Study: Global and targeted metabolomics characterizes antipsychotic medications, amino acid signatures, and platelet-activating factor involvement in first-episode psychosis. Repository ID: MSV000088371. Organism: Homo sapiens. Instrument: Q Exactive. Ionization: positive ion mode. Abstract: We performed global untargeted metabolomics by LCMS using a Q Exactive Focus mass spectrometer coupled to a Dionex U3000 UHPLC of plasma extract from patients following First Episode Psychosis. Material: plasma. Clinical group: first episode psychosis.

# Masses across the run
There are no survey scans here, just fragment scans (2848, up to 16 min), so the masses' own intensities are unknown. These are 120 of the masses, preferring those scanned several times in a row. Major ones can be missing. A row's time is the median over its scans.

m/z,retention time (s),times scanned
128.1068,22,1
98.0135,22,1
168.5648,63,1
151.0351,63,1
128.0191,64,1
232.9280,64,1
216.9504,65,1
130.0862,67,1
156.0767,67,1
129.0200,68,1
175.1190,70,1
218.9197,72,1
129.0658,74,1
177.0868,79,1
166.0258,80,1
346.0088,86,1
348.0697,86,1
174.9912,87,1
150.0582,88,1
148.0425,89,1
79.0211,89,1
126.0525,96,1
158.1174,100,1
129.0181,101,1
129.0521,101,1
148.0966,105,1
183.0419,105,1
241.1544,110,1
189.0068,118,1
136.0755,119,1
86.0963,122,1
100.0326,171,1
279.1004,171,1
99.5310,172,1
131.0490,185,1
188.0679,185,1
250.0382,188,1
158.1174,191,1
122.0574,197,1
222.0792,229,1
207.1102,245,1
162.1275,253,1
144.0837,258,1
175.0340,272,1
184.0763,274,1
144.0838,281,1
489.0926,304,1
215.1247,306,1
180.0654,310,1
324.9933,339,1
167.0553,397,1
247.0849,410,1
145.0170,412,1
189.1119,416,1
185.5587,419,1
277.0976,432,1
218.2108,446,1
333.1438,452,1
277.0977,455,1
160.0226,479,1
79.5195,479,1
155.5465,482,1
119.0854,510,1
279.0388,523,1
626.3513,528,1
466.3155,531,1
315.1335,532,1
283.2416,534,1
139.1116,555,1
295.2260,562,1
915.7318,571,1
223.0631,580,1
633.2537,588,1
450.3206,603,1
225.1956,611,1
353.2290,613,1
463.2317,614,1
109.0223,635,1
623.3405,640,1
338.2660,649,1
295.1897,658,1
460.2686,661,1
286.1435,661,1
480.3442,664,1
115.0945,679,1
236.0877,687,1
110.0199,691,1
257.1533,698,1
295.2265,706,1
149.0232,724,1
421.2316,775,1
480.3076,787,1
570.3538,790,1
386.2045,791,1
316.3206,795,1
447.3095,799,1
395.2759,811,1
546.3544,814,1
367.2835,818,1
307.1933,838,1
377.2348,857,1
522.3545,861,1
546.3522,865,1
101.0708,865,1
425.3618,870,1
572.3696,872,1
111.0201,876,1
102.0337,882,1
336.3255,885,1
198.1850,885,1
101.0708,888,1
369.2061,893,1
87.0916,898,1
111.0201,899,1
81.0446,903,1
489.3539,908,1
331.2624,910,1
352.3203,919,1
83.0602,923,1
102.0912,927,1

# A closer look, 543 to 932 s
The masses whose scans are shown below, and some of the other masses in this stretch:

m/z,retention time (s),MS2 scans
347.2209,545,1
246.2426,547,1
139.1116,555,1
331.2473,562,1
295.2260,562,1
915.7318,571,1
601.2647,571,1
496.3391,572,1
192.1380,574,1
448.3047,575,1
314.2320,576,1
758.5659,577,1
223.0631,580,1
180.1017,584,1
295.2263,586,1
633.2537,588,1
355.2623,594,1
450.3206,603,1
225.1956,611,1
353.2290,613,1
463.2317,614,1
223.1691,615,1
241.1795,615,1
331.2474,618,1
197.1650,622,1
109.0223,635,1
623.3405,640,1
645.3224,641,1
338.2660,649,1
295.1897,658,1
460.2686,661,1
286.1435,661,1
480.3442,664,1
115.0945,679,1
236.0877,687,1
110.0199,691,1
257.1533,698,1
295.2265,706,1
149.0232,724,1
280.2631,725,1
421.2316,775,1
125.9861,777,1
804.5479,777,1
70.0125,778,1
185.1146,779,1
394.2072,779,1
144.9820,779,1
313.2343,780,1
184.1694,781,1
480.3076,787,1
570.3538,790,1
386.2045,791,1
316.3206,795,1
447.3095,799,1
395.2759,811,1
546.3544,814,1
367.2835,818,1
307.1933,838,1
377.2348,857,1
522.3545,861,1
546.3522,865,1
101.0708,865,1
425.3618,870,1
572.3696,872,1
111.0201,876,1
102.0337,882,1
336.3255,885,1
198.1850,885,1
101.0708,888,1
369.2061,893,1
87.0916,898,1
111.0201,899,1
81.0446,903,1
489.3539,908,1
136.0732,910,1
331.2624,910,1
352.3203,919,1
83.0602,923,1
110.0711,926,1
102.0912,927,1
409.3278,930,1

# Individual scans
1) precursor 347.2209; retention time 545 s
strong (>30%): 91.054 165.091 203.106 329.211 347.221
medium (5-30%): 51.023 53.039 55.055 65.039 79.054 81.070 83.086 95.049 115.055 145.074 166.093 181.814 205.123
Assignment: C21H31O4+; most likely C21H30O4 as [M+H]+. No structure assigned.
Peaks:
- 51.023 = C4H3+
- 53.039 = C4H5+
- 55.055 = C4H7+
- 65.039 = C5H5+
- 79.054 = C6H7+
- 81.070 = C6H9+
- 83.086 = C6H11+
- 91.054 = C7H7+
- 95.049 = C6H7O+
- 115.055 = C9H7+
- 165.091 = C10H13O2+ loss of C11H18O2
- 203.106 = C13H15O2+ loss of C8H16O2
- 205.123 = C13H17O2+ loss of C8H14O2
- 329.211 = C21H29O3+ loss of H2O
- 347.221 = precursor
Chance of each structure for C21H30O4 [M+H]+:
- Cc1c(C)c2c(c(C)c1O)C=CC(C)(CCCC(C)CCC(=O)O)O2 (in silico) 11%
- CC(=O)Oc1c(C)c(C)c2c(c1C)CCC(C)(CCCC1(C)CO1)O2 7%
- CCOC(=O)C(C)=CCCC1(C)CCc2c(C)c(O)c(C)c(C)c2O1 6%
- none of these 76%

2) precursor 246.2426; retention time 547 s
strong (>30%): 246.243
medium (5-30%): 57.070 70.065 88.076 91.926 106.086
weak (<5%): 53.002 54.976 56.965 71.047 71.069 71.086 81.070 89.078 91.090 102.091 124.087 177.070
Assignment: Composition C14H32NO2+; not identified further.
Peaks:
- 57.070 = C4H9+ loss of C10H23NO2
- 71.086 = C5H11+ loss of C9H21NO2
- 246.243 = precursor

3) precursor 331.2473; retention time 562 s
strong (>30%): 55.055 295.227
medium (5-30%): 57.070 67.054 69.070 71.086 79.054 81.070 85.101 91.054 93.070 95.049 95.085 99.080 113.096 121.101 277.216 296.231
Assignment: C18H35O5+; most likely C18H34O5 as [M+H]+. No structure assigned.
Peaks:
- 55.055 = C4H7+
- 57.070 = C4H9+
- 67.054 = C5H7+
- 69.070 = C5H9+
- 71.086 = C5H11+
- 79.054 = C6H7+
- 81.070 = C6H9+
- 85.101 = C6H13+
- 91.054 = C7H7+
- 93.070 = C7H9+
- 95.049 = C6H7O+
- 95.085 = C7H11+
- 99.080 = C6H11O+
- 113.096 = C7H13O+
- 121.101 = C9H13+
- 277.216 = C18H29O2+ loss of 3 H2O
- 295.227 = C18H31O3+ loss of 2 H2O

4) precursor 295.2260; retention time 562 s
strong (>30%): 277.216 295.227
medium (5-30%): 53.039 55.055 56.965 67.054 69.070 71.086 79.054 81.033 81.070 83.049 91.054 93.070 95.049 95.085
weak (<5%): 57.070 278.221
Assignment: Comes out with scan 3, and together they fit one molecule, C18H34O5, as [M+H]+ there and [M+H-2H2O]+ here. That would make the ion C18H31O3+.
Peaks:
- 53.039 = C4H5+
- 55.055 = C4H7+
- 57.070 = C4H9+
- 67.054 = C5H7+
- 69.070 = C5H9+
- 71.086 = C5H11+
- 79.054 = C6H7+
- 81.033 = C5H5O+
- 81.070 = C6H9+
- 83.049 = C5H7O+
- 91.054 = C7H7+
- 93.070 = C7H9+
- 95.049 = C6H7O+
- 95.085 = C7H11+
- 277.216 = C18H29O2+ loss of H2O
- 295.227 = precursor

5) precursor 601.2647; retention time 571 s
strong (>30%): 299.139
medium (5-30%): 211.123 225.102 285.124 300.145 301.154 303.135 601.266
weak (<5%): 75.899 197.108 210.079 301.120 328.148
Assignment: C33H37N4O7+; most likely C33H36N4O7 as [M+H]+. No structure assigned. Likely class: Tetrapyrroles and derivatives.
Peaks:
- 211.123 = C14H15N2+
- 225.102 = C14H13N2O+
- 285.124 = C16H17N2O3+
- 299.139 = C17H19N2O3+
- 301.154 = C17H21N2O3+
- 303.135 = C19H17N3O+•
- 601.266 = precursor

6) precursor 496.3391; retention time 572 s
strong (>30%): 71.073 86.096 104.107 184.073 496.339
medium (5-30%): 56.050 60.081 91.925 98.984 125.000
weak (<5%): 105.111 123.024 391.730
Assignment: Lipid: LPC 16:0 (C24H50NO7P, [M+H]+).
Peaks:
- 56.050 = C3H6N+
- 60.081 = C3H10N+
- 86.096 = C5H12N+
- 98.984 = H4O4P+
- 104.107 = C5H14NO+
- 125.000 = C2H6O4P+
- 184.073 = C5H15NO4P+
- 496.339 = precursor

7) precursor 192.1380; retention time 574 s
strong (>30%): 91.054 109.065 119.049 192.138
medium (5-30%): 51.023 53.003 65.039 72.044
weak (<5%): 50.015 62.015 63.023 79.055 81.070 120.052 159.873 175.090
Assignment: [M+H]+ of C12H17NO. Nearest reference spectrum DEET, CCN(CC)C(=O)c1cccc(C)c1; the fit is partial, so an isomer is as likely. Class: Benzene and substituted derivatives.
Peaks:
- 65.039 = C5H5+ loss of C7H13NO
- 72.044 = C3H6NO+ loss of C9H12
- 91.054 = C7H7+ loss of C5H11NO
- 109.065 = C7H9O+ loss of C5H9N
- 119.049 = C8H7O+ loss of C4H11N
- 192.138 = precursor

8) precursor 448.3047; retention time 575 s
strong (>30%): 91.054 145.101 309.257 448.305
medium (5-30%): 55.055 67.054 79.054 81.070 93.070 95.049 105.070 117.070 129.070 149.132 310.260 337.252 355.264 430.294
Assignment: Composition C26H42NO5+; not identified further.
Peaks:
- 55.055 = C4H7+
- 67.054 = C5H7+
- 79.054 = C6H7+
- 81.070 = C6H9+
- 91.054 = C7H7+
- 93.070 = C7H9+
- 95.049 = C6H7O+
- 105.070 = C8H9+
- 117.070 = C9H9+
- 129.070 = C10H9+
- 145.101 = C11H13+
- 149.132 = C11H17+
- 309.257 = C23H33+ loss of C3H9NO5
- 337.252 = C24H33O+
- 355.264 = C24H35O2+ loss of C2H7NO3
- 430.294 = C26H40NO4+ loss of H2O
- 448.305 = precursor

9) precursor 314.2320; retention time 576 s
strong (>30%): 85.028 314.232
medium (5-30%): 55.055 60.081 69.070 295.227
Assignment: Composition C17H32NO4+; not identified further. Likely class: Fatty Acyls.
Peaks:
- 55.055 = C4H7+
- 60.081 = C3H10N+
- 69.070 = C5H9+
- 85.028 = C4H5O2+
- 314.232 = precursor

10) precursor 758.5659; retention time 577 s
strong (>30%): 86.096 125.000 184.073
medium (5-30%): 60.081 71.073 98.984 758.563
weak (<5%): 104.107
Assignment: [M+H]+ of PC 34:2, C42H80NO8P (rule-based lipid annotation). Sum composition; the individual chains are not resolved.
Peaks:
- 60.081 = C3H10N+
- 86.096 = C5H12N+
- 98.984 = H4O4P+
- 125.000 = C2H6O4P+
- 184.073 = C5H15NO4P+
- 758.563 = precursor

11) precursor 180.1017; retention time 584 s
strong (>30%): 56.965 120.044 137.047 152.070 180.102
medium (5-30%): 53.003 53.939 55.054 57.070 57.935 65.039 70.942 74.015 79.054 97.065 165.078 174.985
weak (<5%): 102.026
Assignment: Tentatively ethyl 4-(methylamino)benzoate, CCOC(=O)c1ccc(NC)cc1 (C10H13NO2, [M+H]+). Likely class: Benzene and substituted derivatives.
Peaks:
- 53.003 = C3HO+ loss of C7H13NO
- 55.054 = C4H7+ loss of C6H7NO2
- 57.070 = C4H9+ loss of C6H5NO2
- 65.039 = C5H5+ loss of C5H9NO2
- 79.054 = C6H7+ loss of C4H7NO2
- 97.065 = C6H9O+ loss of C4H5NO
- 120.044 = C7H6NO+ loss of C3H8O
- 137.047 = C7H7NO2+•
- 152.070 = C8H10NO2+ loss of C2H4
- 165.078 = C9H11NO2+•
- 180.102 = precursor
Chance of each structure for C10H13NO2 [M+H]+:
- ethyl 4-(methylamino)benzoate, CCOC(=O)c1ccc(NC)cc1 57%
- none of these 43%

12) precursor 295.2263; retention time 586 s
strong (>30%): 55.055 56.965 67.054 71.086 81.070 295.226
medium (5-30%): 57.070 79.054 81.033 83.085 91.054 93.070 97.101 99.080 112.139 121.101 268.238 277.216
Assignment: Composition C18H31O3+; not identified further.
Peaks:
- 55.055 = C4H7+
- 57.070 = C4H9+
- 67.054 = C5H7+
- 71.086 = C5H11+
- 79.054 = C6H7+
- 81.033 = C5H5O+
- 81.070 = C6H9+
- 83.085 = C6H11+
- 91.054 = C7H7+
- 93.070 = C7H9+
- 97.101 = C7H13+ loss of C11H18O3
- 99.080 = C6H11O+ loss of C12H20O2
- 121.101 = C9H13+ loss of C9H18O3
- 277.216 = C18H29O2+ loss of H2O
- 295.226 = precursor

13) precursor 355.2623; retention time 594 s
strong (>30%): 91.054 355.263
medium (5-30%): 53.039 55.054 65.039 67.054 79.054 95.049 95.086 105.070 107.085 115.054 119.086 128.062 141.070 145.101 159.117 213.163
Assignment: Composition C24H35O2+; not identified further. Likely class: Steroids and steroid derivatives.
Peaks:
- 53.039 = C4H5+
- 55.054 = C4H7+
- 65.039 = C5H5+
- 67.054 = C5H7+
- 79.054 = C6H7+
- 91.054 = C7H7+
- 95.049 = C6H7O+
- 95.086 = C7H11+
- 105.070 = C8H9+
- 107.085 = C8H11+
- 115.054 = C9H7+
- 119.086 = C9H11+
- 128.062 = C10H8+•
- 141.070 = C11H9+
- 145.101 = C11H13+
- 159.117 = C12H15+ loss of C12H20O2
- 213.163 = C16H21+ loss of C8H14O2
- 355.263 = precursor

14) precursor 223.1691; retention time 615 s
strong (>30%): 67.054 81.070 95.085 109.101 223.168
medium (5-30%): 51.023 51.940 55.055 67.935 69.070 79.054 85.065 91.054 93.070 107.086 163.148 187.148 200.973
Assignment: Composition C14H23O2+; not identified further.
Peaks:
- 51.023 = C4H3+ loss of C10H20O2
- 55.055 = C4H7+ loss of C10H16O2
- 67.054 = C5H7+ loss of C9H16O2
- 69.070 = C5H9+ loss of C9H14O2
- 79.054 = C6H7+ loss of C8H16O2
- 81.070 = C6H9+ loss of C8H14O2
- 85.065 = C5H9O+ loss of C9H14O
- 91.054 = C7H7+ loss of C7H16O2
- 93.070 = C7H9+ loss of C7H14O2
- 95.085 = C7H11+ loss of C7H12O2
- 107.086 = C8H11+ loss of C6H12O2
- 109.101 = C8H13+ loss of C6H10O2
- 163.148 = C12H19+ loss of C2H4O2
- 187.148 = C14H19+ loss of 2 H2O
- 223.168 = precursor

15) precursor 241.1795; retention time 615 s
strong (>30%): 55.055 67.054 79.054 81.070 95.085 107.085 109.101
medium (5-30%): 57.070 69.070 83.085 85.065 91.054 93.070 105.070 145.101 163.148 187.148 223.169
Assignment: Level 3: related to FA 18:2;O, with -C4H8 (-56.0626 Da). Likely C14H24O3, observed as [M+H]+. Suggests C4H8 fewer (shorter chain). The link is tentative.
Peaks:
- 55.055 = C4H7+ loss of C10H18O3
- 57.070 = C4H9+ loss of C10H16O3
- 67.054 = C5H7+ loss of C9H18O3
- 69.070 = C5H9+ loss of C9H16O3
- 79.054 = C6H7+ loss of C8H18O3
- 81.070 = C6H9+ loss of C8H16O3
- 83.085 = C6H11+ loss of C8H14O3
- 85.065 = C5H9O+ loss of C9H16O2
- 91.054 = C7H7+
- 93.070 = C7H9+ loss of C7H16O3
- 95.085 = C7H11+ loss of C7H14O3
- 105.070 = C8H9+
- 107.085 = C8H11+ loss of C6H14O3
- 109.101 = C8H13+ loss of C6H12O3
- 145.101 = C11H13+
- 163.148 = C12H19+ loss of C2H6O3
- 187.148 = C14H19+ loss of 3 H2O
- 223.169 = C14H23O2+ loss of H2O

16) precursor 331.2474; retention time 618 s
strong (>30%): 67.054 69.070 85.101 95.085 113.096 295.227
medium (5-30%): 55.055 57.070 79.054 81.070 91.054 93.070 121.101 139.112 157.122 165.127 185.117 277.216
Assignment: Level 3: related to FA 18:1;O2, with +O (+15.9949 Da). So [M+H]+ of C18H34O5. The formula is firmer than the structure.
Peaks:
- 55.055 = C4H7+
- 57.070 = C4H9+
- 67.054 = C5H7+
- 69.070 = C5H9+
- 79.054 = C6H7+
- 81.070 = C6H9+
- 85.101 = C6H13+
- 91.054 = C7H7+
- 93.070 = C7H9+
- 95.085 = C7H11+
- 113.096 = C7H13O+
- 121.101 = C9H13+
- 139.112 = C9H15O+ loss of C9H20O4
- 165.127 = C11H17O+
- 277.216 = C18H29O2+ loss of 3 H2O
- 295.227 = C18H31O3+ loss of 2 H2O

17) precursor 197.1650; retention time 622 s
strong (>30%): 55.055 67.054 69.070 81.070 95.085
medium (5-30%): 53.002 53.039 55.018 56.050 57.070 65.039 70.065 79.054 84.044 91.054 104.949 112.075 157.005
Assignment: Tentative composition C11H21N2O+.
Peaks:
- 53.002 = C3HO+ loss of C8H20N2
- 53.039 = C4H5+ loss of C7H16N2O
- 55.018 = C3H3O+ loss of C8H18N2
- 55.055 = C4H7+ loss of C7H14N2O
- 56.050 = C3H6N+ loss of C8H15NO
- 57.070 = C4H9+ loss of C7H12N2O
- 65.039 = C5H5+ loss of C6H16N2O
- 67.054 = C5H7+ loss of C6H14N2O
- 69.070 = C5H9+ loss of C6H12N2O
- 70.065 = C4H8N+ loss of C7H13NO
- 79.054 = C6H7+ loss of C5H14N2O
- 81.070 = C6H9+ loss of C5H12N2O
- 84.044 = C4H6NO+ loss of C7H15N
- 91.054 = C7H7+
- 95.085 = C7H11+ loss of C4H10N2O
- 112.075 = C6H10NO+ loss of C5H11N

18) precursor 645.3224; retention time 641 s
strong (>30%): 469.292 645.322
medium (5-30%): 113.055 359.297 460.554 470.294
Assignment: Composition C33H50NaO11+; not identified further.
Peaks:
- 469.292 = C27H42NaO5+ loss of C6H8O6
- 645.322 = precursor

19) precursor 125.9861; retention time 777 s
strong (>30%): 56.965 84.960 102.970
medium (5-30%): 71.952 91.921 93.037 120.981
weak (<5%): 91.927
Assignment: Likely inorganic or metal-containing ion.

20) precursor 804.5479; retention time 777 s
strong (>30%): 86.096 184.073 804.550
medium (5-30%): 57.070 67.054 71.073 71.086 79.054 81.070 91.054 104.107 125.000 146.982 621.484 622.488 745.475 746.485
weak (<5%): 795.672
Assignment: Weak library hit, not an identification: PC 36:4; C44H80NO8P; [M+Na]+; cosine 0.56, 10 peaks. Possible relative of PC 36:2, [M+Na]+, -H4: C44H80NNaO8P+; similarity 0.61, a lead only. Losses from the precursor: C3H9N to 745.475. Fragments with one fitting formula: 104.107 C5H14NO+, 91.054 C7H7+, 86.096 C5H12N+, 81.070 C6H9+, 79.054 C6H7+, 71.086 C5H11+, 67.054 C5H7+, 57.070 C4H9+. Possible markers: 91.054 (benzyl or tropylium).

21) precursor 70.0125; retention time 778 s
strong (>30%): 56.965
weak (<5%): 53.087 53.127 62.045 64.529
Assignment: Likely inorganic or metal-containing ion. This scan alone may not settle the call.

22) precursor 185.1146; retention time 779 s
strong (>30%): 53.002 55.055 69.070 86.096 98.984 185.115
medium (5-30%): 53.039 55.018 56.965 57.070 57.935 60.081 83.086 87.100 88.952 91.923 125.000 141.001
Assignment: Fragments with one fitting formula: 60.081 C3H10N+, 57.070 C4H9+.

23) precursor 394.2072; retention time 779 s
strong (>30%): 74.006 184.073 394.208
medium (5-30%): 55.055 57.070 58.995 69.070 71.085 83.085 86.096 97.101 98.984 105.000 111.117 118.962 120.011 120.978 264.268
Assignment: Formula candidates: C18H36NO4S2+ 0.76. The first would be C18H35NO4S2 as [M+H]+. Assuming C18H36NO4S2+: assigned ions: 120.978 C3H5OS2+, 120.011 C3H6NO2S+, 118.962 C3H3OS2+, 111.117 C8H15+, 105.000 C3H5O2S+, 97.101 C7H13+, 86.096 C5H12N+, 83.085 C6H11+, 74.006 C2H4NS+, 71.085 C5H11+, 69.070 C5H9+, 58.995 C2H3S+, 57.070 C4H9+, 55.055 C4H7+.

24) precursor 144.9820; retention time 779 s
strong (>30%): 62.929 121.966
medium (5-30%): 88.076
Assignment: Likely inorganic or metal-containing ion.

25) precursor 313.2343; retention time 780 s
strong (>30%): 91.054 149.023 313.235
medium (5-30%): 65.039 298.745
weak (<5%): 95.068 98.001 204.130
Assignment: Fragments with one fitting formula: 91.054 C7H7+, 65.039 C5H5+. Possible markers: 91.054 (benzyl or tropylium).

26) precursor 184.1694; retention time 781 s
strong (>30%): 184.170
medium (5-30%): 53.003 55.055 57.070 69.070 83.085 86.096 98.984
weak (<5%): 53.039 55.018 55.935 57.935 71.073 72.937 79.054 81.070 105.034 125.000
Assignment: C11H22NO+; most likely C11H21NO as [M+H]+. No structure assigned.
Peaks:
- 53.003 = C3HO+
- 53.039 = C4H5+ loss of C7H17NO
- 55.018 = C3H3O+ loss of C8H19N
- 55.055 = C4H7+ loss of C7H15NO
- 57.070 = C4H9+ loss of C7H13NO
- 69.070 = C5H9+ loss of C6H13NO
- 79.054 = C6H7+
- 81.070 = C6H9+ loss of C5H13NO
- 83.085 = C6H11+ loss of C5H11NO
- 86.096 = C5H12N+ loss of C6H10O
- 184.170 = precursor

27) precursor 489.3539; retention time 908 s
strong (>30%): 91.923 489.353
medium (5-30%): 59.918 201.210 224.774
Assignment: Composition C28H50NaO5+; not identified further. Another ion of the same compound would help confirm this.

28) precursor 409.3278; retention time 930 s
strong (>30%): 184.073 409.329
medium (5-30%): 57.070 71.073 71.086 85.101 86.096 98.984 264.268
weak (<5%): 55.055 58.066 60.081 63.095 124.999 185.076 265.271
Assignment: Fragments with one fitting formula: 86.096 C5H12N+, 85.101 C6H13+, 71.086 C5H11+, 60.081 C3H10N+, 58.066 C3H8N+, 57.070 C4H9+, 55.055 C4H7+.

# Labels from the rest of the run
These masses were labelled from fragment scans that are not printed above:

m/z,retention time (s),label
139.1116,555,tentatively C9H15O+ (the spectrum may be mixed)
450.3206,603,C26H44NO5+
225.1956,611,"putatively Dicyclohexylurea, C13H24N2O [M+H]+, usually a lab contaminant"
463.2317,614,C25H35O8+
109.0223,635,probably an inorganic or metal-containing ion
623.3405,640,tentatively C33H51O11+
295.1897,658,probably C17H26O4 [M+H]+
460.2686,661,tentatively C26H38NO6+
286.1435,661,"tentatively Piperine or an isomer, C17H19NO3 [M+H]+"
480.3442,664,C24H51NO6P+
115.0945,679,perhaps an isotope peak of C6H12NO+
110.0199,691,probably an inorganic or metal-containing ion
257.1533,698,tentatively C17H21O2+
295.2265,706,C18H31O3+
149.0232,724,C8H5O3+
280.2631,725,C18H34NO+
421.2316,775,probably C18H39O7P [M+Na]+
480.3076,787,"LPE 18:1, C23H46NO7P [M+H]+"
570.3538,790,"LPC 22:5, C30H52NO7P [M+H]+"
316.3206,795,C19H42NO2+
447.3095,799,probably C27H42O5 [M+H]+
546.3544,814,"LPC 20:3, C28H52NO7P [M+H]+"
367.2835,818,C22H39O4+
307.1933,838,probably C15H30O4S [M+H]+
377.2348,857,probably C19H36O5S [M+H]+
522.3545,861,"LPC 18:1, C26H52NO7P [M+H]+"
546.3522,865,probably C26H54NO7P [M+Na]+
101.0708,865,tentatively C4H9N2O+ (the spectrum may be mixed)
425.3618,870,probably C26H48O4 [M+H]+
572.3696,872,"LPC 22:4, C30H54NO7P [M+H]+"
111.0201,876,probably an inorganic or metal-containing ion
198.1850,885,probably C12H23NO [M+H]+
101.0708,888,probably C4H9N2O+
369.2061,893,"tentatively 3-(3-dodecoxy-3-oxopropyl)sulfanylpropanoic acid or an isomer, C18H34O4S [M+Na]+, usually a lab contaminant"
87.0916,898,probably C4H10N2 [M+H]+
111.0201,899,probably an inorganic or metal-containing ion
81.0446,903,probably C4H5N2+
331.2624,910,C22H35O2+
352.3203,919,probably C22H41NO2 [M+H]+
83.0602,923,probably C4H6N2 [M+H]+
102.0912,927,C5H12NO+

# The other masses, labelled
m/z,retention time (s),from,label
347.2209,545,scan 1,probably C21H30O4 [M+H]+
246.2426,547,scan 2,C14H32NO2+
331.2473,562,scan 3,probably C18H34O5 [M+H]+
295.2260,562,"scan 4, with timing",probably [M+H-2H2O]+ of the molecule that gives 331.2473 (C18H34O5)
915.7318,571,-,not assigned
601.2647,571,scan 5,probably C33H36N4O7 [M+H]+
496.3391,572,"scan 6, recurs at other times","LPC 16:0, C24H50NO7P [M+H]+ (perhaps background, or a peak's tail)"
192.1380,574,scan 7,"tentatively DEET or an isomer, C12H17NO [M+H]+"
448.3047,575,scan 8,C26H42NO5+
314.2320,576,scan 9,C17H32NO4+
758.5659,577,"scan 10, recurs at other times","PC 34:2, C42H80NO8P [M+H]+ (perhaps background, or a peak's tail)"
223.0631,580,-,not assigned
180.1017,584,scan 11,"tentatively ethyl 4-(methylamino)benzoate, C10H13NO2 [M+H]+"
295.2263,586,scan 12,C18H31O3+
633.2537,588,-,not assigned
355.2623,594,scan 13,C24H35O2+
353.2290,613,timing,probably [M+Na]+ of the molecule that gives 331.2474 (C18H34O5)
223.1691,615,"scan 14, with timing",probably [M+H-H2O]+ of the molecule that gives 241.1795 (C14H24O3)
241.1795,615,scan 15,probably C14H24O3 [M+H]+
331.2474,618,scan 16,probably C18H34O5 [M+H]+
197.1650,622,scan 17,tentatively C11H21N2O+
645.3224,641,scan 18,C33H50NaO11+
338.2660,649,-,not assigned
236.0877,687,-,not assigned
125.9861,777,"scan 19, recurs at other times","probably an inorganic or metal-containing ion (perhaps background, or a peak's tail)"
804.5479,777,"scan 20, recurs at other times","not assigned (perhaps background, or a peak's tail)"
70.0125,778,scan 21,probably an inorganic or metal-containing ion
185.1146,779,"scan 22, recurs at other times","not assigned (perhaps background, or a peak's tail)"
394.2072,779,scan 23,not assigned
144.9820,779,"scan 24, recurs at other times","probably an inorganic or metal-containing ion (perhaps background, or a peak's tail)"
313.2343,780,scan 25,not assigned
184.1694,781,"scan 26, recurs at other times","probably C11H21NO [M+H]+ (perhaps background, or a peak's tail)"
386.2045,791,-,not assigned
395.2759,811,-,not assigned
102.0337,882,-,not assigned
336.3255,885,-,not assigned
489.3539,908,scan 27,probably C28H50NaO5+
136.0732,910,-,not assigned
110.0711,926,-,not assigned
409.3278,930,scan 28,not assigned

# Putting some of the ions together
- At 562 s, 2 masses probably come from one molecule, C18H34O5: 331.2473 [M+H]+ and 295.2260 [M+H-2H2O]+.
- At 615 s, 2 masses probably come from one molecule, C14H24O3: 241.1795 [M+H]+ and 223.1691 [M+H-H2O]+.
- At 618 s, 2 masses probably come from one molecule, C18H34O5: 331.2474 [M+H]+ and 353.2290 [M+Na]+.